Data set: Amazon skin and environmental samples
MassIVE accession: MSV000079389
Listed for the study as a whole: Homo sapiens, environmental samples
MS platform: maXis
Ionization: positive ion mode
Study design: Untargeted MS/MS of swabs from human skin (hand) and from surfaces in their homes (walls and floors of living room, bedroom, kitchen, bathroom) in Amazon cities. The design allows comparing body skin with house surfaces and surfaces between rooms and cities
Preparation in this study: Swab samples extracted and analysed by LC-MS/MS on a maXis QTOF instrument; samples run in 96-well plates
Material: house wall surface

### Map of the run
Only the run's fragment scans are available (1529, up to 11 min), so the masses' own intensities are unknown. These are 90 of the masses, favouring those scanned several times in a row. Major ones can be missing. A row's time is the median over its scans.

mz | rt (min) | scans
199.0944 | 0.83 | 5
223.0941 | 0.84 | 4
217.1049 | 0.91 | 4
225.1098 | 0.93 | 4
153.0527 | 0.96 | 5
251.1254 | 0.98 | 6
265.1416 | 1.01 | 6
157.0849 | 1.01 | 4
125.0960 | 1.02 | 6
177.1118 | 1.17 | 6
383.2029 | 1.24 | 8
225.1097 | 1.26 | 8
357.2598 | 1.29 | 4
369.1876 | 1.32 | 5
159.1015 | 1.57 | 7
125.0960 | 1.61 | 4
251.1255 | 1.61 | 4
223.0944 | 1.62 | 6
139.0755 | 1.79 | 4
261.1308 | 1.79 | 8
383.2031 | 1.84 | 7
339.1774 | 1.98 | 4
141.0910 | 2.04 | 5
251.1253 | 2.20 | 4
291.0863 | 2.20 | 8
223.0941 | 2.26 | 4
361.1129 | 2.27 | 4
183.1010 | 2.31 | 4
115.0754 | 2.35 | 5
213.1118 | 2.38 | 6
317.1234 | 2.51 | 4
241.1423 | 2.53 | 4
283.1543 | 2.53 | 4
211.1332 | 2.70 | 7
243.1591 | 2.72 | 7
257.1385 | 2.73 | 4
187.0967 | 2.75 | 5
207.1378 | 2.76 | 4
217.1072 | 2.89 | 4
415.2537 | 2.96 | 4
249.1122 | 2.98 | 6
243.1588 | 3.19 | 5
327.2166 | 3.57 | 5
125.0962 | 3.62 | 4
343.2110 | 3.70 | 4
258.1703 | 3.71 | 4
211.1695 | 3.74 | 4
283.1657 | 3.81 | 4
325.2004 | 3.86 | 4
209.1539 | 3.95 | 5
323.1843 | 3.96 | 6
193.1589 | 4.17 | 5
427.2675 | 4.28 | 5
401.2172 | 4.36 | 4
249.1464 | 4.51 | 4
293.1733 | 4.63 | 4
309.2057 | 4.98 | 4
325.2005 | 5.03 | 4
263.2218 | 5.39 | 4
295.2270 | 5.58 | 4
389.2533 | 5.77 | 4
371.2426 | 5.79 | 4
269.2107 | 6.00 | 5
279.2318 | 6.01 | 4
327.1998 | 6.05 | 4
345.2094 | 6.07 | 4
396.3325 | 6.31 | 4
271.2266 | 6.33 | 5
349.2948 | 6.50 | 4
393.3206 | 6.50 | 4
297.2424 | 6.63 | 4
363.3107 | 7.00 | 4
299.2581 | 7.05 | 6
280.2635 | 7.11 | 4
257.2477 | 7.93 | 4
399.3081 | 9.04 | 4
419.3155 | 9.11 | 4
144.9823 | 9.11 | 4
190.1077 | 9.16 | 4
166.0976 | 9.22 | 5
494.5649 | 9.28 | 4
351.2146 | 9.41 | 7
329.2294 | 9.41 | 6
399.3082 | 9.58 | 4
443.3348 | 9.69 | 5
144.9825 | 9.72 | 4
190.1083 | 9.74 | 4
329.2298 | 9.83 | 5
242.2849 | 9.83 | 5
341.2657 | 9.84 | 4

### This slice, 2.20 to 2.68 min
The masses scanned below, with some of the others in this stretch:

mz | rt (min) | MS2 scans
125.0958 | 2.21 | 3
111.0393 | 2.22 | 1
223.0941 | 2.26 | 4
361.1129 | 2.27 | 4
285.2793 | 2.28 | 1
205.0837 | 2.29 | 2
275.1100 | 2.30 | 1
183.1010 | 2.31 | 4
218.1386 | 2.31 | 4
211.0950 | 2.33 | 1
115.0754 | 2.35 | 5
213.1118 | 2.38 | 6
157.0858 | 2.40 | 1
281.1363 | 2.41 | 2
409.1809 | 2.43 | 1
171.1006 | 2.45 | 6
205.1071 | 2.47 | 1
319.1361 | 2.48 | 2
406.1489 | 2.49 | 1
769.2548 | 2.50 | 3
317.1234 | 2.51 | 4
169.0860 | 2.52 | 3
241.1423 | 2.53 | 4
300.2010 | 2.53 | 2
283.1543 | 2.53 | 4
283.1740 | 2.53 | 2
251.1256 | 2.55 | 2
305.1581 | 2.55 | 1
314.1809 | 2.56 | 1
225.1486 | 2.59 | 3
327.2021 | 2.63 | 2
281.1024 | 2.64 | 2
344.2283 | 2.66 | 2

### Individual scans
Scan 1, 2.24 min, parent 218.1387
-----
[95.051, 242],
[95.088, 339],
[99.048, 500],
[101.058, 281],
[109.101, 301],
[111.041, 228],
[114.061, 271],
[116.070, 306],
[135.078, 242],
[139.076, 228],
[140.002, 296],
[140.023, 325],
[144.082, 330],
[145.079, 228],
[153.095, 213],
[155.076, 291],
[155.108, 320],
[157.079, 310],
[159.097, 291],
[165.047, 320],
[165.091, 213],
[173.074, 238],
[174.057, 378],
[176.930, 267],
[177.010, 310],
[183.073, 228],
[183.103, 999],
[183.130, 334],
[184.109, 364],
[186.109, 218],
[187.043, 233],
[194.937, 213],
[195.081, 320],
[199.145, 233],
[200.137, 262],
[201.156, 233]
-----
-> Composition C10H20NO4+; not identified further. Much of the strong signal is not assigned to this ion.

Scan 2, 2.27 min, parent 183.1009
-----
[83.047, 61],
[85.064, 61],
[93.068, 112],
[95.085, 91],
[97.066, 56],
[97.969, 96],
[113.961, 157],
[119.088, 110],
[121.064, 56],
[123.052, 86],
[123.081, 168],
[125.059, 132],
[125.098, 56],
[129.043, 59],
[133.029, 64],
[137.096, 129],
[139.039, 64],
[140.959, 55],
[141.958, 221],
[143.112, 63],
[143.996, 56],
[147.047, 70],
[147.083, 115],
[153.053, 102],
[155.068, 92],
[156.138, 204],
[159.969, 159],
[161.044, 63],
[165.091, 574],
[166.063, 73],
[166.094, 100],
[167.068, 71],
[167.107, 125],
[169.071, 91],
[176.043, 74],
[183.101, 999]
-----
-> Ion formula probably C10H15O3+.

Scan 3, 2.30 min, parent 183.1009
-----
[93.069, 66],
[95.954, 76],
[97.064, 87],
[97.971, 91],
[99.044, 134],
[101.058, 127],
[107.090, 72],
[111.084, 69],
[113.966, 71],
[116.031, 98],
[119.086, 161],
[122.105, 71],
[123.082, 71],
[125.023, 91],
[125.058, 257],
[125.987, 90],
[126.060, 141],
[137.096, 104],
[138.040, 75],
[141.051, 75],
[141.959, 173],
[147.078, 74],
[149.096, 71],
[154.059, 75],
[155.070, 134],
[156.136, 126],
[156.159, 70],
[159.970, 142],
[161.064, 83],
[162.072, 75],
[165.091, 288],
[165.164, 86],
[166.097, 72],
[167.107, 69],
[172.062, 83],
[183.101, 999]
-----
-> Ion formula probably C10H15O3+.

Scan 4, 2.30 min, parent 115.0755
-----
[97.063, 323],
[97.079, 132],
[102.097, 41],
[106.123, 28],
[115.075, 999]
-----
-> C6H11O2+; most likely C6H10O2 as [M+H]+. No structure assigned.

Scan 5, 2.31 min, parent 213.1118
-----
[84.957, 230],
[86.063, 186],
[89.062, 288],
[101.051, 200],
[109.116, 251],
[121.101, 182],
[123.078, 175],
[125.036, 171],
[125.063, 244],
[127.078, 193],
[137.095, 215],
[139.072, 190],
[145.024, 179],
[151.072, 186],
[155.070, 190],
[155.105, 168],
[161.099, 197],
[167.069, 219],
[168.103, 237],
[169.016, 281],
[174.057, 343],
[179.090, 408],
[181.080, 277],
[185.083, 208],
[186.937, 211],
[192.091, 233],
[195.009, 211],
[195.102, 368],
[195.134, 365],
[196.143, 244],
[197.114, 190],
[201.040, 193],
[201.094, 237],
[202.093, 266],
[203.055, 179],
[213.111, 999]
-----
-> Ion formula probably C11H17O4+. Much of the strong signal is not assigned to this ion.

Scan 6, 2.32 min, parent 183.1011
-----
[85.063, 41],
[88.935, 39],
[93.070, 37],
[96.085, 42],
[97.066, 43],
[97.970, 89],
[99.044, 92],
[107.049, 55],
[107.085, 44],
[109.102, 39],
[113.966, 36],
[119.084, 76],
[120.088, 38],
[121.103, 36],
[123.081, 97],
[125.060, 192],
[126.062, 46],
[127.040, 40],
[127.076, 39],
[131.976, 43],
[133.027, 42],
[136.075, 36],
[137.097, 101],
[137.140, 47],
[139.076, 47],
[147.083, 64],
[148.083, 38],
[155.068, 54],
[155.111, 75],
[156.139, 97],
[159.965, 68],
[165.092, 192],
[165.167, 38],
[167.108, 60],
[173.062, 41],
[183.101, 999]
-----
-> Composition C10H15O3+; not identified further.

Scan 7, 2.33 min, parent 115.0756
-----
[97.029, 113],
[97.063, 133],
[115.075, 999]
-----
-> Composition C6H11O2+; not identified further. This scan alone may not settle the call.

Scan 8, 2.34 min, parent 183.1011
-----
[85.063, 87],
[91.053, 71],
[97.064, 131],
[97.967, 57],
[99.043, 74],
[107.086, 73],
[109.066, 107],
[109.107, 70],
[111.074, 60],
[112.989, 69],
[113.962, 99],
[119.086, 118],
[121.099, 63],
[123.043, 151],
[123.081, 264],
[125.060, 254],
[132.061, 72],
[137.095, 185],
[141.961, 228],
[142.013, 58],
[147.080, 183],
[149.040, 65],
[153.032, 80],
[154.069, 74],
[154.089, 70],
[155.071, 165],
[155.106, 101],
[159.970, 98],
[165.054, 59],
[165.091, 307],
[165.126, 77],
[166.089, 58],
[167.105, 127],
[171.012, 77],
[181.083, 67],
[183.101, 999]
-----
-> Composition C10H15O3+; not identified further.

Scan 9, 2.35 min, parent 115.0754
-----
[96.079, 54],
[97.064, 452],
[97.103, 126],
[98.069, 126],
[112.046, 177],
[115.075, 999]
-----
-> C6H11O2+; most likely C6H10O2 as [M+H]+. No structure assigned.

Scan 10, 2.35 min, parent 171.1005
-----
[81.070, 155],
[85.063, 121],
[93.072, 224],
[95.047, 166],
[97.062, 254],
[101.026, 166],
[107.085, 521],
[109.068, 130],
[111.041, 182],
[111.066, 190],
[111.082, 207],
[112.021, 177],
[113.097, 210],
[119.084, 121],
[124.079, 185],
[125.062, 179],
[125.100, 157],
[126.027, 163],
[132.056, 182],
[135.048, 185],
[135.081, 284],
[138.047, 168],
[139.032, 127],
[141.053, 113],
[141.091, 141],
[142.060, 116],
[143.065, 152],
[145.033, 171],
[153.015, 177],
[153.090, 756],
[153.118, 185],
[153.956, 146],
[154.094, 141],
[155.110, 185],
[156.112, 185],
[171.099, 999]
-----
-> Losses from the precursor: H2O to 153.090, CH2O to 141.091, CH2O2 + H2O to 107.085. By mass alone: 142.060 C5H8N3O2+, 113.097 C7H13O+, 107.085 C8H11+, 81.070 C6H9+. No formula scored well. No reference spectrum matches.

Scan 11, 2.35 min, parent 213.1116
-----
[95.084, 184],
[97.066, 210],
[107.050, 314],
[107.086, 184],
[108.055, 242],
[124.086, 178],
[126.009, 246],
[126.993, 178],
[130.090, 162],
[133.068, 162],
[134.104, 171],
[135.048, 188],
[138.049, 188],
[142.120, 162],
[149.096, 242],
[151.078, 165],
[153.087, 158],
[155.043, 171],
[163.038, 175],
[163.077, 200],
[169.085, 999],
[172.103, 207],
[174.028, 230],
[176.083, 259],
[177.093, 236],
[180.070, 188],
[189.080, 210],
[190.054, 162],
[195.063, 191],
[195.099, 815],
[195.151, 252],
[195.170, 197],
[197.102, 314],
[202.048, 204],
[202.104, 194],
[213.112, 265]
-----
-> Ion formula probably C11H17O4+. Much of the strong signal is not assigned to this ion.

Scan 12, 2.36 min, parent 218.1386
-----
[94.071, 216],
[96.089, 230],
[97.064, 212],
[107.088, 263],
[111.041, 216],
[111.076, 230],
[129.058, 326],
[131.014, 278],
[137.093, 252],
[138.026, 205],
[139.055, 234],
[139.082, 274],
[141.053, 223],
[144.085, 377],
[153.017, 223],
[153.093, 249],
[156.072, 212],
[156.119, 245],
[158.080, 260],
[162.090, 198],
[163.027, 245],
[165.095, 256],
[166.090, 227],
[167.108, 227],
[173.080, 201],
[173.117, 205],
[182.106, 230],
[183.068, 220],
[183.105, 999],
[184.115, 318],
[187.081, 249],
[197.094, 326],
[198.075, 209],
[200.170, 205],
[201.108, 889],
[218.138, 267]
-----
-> Composition C10H20NO4+; not identified further. Much of the strong signal is not assigned to this ion.

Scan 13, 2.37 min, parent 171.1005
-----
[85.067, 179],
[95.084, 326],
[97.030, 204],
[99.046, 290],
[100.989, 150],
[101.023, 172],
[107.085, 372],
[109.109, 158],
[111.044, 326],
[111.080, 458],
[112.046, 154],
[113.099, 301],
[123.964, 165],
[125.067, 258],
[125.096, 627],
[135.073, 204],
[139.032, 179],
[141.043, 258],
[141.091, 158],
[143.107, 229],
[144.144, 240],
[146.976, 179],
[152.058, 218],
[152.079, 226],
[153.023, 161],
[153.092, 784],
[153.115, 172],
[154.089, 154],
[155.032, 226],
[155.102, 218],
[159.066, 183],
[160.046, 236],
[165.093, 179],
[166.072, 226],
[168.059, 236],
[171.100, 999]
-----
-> Composition C9H15O3+; not identified further. This scan alone may not settle the call. Much of the strong signal is not assigned to this ion.

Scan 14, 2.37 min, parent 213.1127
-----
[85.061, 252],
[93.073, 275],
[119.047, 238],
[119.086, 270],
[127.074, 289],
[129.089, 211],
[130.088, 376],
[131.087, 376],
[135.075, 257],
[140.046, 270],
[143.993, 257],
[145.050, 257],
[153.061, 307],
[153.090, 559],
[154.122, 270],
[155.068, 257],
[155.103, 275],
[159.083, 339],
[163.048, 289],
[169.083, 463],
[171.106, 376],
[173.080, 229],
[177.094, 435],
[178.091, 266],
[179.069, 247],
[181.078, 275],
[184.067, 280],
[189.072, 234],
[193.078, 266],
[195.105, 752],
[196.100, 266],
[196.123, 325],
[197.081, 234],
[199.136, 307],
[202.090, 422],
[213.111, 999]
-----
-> Ion formula probably C11H17O4+. Much of the strong signal is not assigned to this ion.

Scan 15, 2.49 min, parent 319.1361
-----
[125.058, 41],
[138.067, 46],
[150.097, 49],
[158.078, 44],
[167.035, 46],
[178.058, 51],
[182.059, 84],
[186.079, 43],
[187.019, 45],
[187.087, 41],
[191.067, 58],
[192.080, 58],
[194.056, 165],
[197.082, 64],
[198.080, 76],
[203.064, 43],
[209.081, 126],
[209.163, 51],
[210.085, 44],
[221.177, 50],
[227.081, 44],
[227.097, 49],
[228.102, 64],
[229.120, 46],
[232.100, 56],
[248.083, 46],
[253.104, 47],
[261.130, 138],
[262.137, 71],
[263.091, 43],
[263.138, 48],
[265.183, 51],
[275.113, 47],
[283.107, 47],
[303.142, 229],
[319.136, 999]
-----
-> Ion formula probably C12H24NaO8+. This spectrum alone may not be enough to confirm it.

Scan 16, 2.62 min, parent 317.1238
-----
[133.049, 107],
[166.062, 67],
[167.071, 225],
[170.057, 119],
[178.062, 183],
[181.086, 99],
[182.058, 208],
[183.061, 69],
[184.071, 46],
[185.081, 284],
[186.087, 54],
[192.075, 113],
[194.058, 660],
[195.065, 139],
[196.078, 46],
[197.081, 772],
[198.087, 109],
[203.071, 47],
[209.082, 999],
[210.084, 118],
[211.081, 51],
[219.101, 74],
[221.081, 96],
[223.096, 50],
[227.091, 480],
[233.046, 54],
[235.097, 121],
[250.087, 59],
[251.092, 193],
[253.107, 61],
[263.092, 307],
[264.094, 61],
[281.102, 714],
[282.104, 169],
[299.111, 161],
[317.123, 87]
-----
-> Composition C14H21O8+; not identified further.
Fragment ions:
m/z 133.049 C5H9O4+
m/z 167.071 C9H11O3+
m/z 170.057 C8H10O4+•
m/z 178.062 C10H10O3+•
m/z 181.086 C10H13O3+
m/z 182.058 C9H10O4+•
m/z 185.081 C9H13O4+
m/z 194.058 C10H10O4+•
m/z 195.065 C10H11O4+
m/z 197.081 C10H13O4+
m/z 203.071 C12H11O3+
m/z 209.082 C11H13O4+
m/z 211.081 C7H15O7+
m/z 219.101 C13H15O3+
m/z 221.081 C12H13O4+
m/z 223.096 C12H15O4+ (C2H6O4 lost)
m/z 227.091 C11H15O5+ (C3H6O3 lost)
m/z 233.046 C12H9O5+
m/z 235.097 C13H15O4+
m/z 251.092 C13H15O5+
m/z 253.107 C13H17O5+ (CH2O2 + H2O lost)
m/z 263.092 C14H15O5+ (3 H2O lost)
m/z 281.102 C14H17O6+ (2 H2O lost)
m/z 299.111 C14H19O7+ (H2O lost)
m/z 317.123 C14H21O8+ (precursor)

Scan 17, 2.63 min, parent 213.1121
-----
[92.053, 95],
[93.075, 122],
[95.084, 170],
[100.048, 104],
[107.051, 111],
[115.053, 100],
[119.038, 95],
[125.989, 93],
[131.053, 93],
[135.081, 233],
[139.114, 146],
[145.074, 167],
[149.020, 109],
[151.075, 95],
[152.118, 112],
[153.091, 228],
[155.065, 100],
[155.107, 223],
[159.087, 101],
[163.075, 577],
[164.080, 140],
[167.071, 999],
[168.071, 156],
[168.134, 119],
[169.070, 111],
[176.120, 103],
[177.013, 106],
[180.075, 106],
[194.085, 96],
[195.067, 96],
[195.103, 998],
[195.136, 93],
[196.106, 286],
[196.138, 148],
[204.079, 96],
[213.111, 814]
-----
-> Composition C11H17O4+; not identified further.
Fragment ions:
m/z 115.053 C9H7+
m/z 135.081 C9H11O+ (C2H6O3 lost)
m/z 151.075 C9H11O2+ (C2H6O2 lost)
m/z 153.091 C9H13O2+ (C2H4O2 lost)
m/z 155.107 C9H15O2+ (C2H2O2 lost)
m/z 163.075 C10H11O2+
m/z 167.071 C9H11O3+ (C2H6O lost)
m/z 195.103 C11H15O3+ (H2O lost)
m/z 213.111 C11H17O4+ (precursor)
Structure candidates for C11H16O4 [M+H]+, most likely first:
4-(3-hydroxypropyl)-2,6-dimethoxyphenol, COc1cc(CCCO)cc(OC)c1O 0.15
5-(2-hydroxypropyl)-2,4-dimethoxyphenol, COc1cc(OC)c(CC(C)O)cc1O 0.04
CCC(O)c1cc(OC)c(O)c(OC)c1 0.04
5-(3-Hydroxypropyl)-2,3-dimethoxyphenol, COc1cc(CCCO)cc(O)c1OC 0.03
none of these 0.74

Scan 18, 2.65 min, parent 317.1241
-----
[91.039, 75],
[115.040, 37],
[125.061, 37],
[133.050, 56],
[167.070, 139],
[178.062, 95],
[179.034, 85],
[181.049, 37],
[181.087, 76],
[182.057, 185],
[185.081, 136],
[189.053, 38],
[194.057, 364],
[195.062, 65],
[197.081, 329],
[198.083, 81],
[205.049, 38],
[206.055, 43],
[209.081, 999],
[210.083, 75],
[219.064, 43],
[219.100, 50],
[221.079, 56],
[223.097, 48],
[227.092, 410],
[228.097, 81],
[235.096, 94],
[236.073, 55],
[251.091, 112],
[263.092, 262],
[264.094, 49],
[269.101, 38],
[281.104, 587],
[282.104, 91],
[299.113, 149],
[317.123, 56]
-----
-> C14H21O8+; most likely C14H20O8 as [M+H]+. No structure assigned.
Fragment ions:
m/z 91.039 C3H7O3+
m/z 133.050 C5H9O4+
m/z 167.070 C9H11O3+
m/z 181.087 C10H13O3+
m/z 182.057 C9H10O4+•
m/z 185.081 C9H13O4+
m/z 194.057 C10H10O4+•
m/z 197.081 C10H13O4+
m/z 209.081 C11H13O4+
m/z 219.064 C12H11O4+
m/z 223.097 C12H15O4+ (C2H6O4 lost)
m/z 227.092 C11H15O5+ (C3H6O3 lost)
m/z 235.096 C13H15O4+
m/z 251.091 C13H15O5+
m/z 263.092 C14H15O5+ (3 H2O lost)
m/z 281.104 C14H17O6+ (2 H2O lost)
m/z 299.113 C14H19O7+ (H2O lost)
m/z 317.123 C14H21O8+ (precursor)

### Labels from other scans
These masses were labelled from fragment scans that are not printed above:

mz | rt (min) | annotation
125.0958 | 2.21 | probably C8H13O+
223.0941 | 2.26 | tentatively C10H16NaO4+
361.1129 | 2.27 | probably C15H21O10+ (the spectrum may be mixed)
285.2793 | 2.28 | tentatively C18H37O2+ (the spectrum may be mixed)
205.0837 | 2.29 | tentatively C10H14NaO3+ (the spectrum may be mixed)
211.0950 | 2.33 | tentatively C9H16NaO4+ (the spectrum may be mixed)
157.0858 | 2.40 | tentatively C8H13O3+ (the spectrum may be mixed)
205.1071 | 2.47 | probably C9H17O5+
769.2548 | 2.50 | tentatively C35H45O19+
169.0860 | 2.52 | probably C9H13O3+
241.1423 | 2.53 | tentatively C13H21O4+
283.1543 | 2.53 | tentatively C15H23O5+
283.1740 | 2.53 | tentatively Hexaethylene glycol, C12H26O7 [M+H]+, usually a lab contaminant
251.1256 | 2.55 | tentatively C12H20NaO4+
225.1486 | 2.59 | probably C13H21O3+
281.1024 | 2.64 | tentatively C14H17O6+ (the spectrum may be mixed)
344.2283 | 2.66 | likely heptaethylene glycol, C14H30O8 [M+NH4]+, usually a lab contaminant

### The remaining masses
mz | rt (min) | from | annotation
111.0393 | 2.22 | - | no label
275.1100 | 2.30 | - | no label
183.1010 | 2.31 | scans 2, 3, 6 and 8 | tentatively C10H15O3+
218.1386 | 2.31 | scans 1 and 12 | probably C10H20NO4+ (the spectrum may be mixed)
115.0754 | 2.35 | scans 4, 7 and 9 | probably C6H10O2 [M+H]+
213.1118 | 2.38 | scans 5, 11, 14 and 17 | tentatively C11H17O4+ (the spectrum may be mixed)
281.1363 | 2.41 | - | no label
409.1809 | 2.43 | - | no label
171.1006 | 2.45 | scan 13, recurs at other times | probably C9H15O3+ (the spectrum may be mixed) (perhaps background, or a peak's tail)
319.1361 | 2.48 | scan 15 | tentatively C12H24NaO8+
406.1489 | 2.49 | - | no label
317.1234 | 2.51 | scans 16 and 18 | probably C14H20O8 [M+H]+
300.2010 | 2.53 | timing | probably [M+NH4]+ of the molecule that gives 283.1740 (tentatively Hexaethylene glycol), usually a lab contaminant
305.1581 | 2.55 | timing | probably [M+Na]+ of the molecule that gives 283.1740 (tentatively Hexaethylene glycol), usually a lab contaminant
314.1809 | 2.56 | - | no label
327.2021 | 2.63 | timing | probably [M+H]+ of the molecule that gives 344.2283 (likely heptaethylene glycol), usually a lab contaminant

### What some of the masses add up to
- At 2.53 min, 3 masses probably come from one molecule, tentatively Hexaethylene glycol (C12H26O7), usually a lab contaminant: 283.1740 [M+H]+, 305.1581 [M+Na]+ and 300.2010 [M+NH4]+.
- At 2.66 min, 2 masses probably come from one molecule, likely heptaethylene glycol (C14H30O8), usually a lab contaminant: 344.2283 [M+NH4]+ and 327.2021 [M+H]+.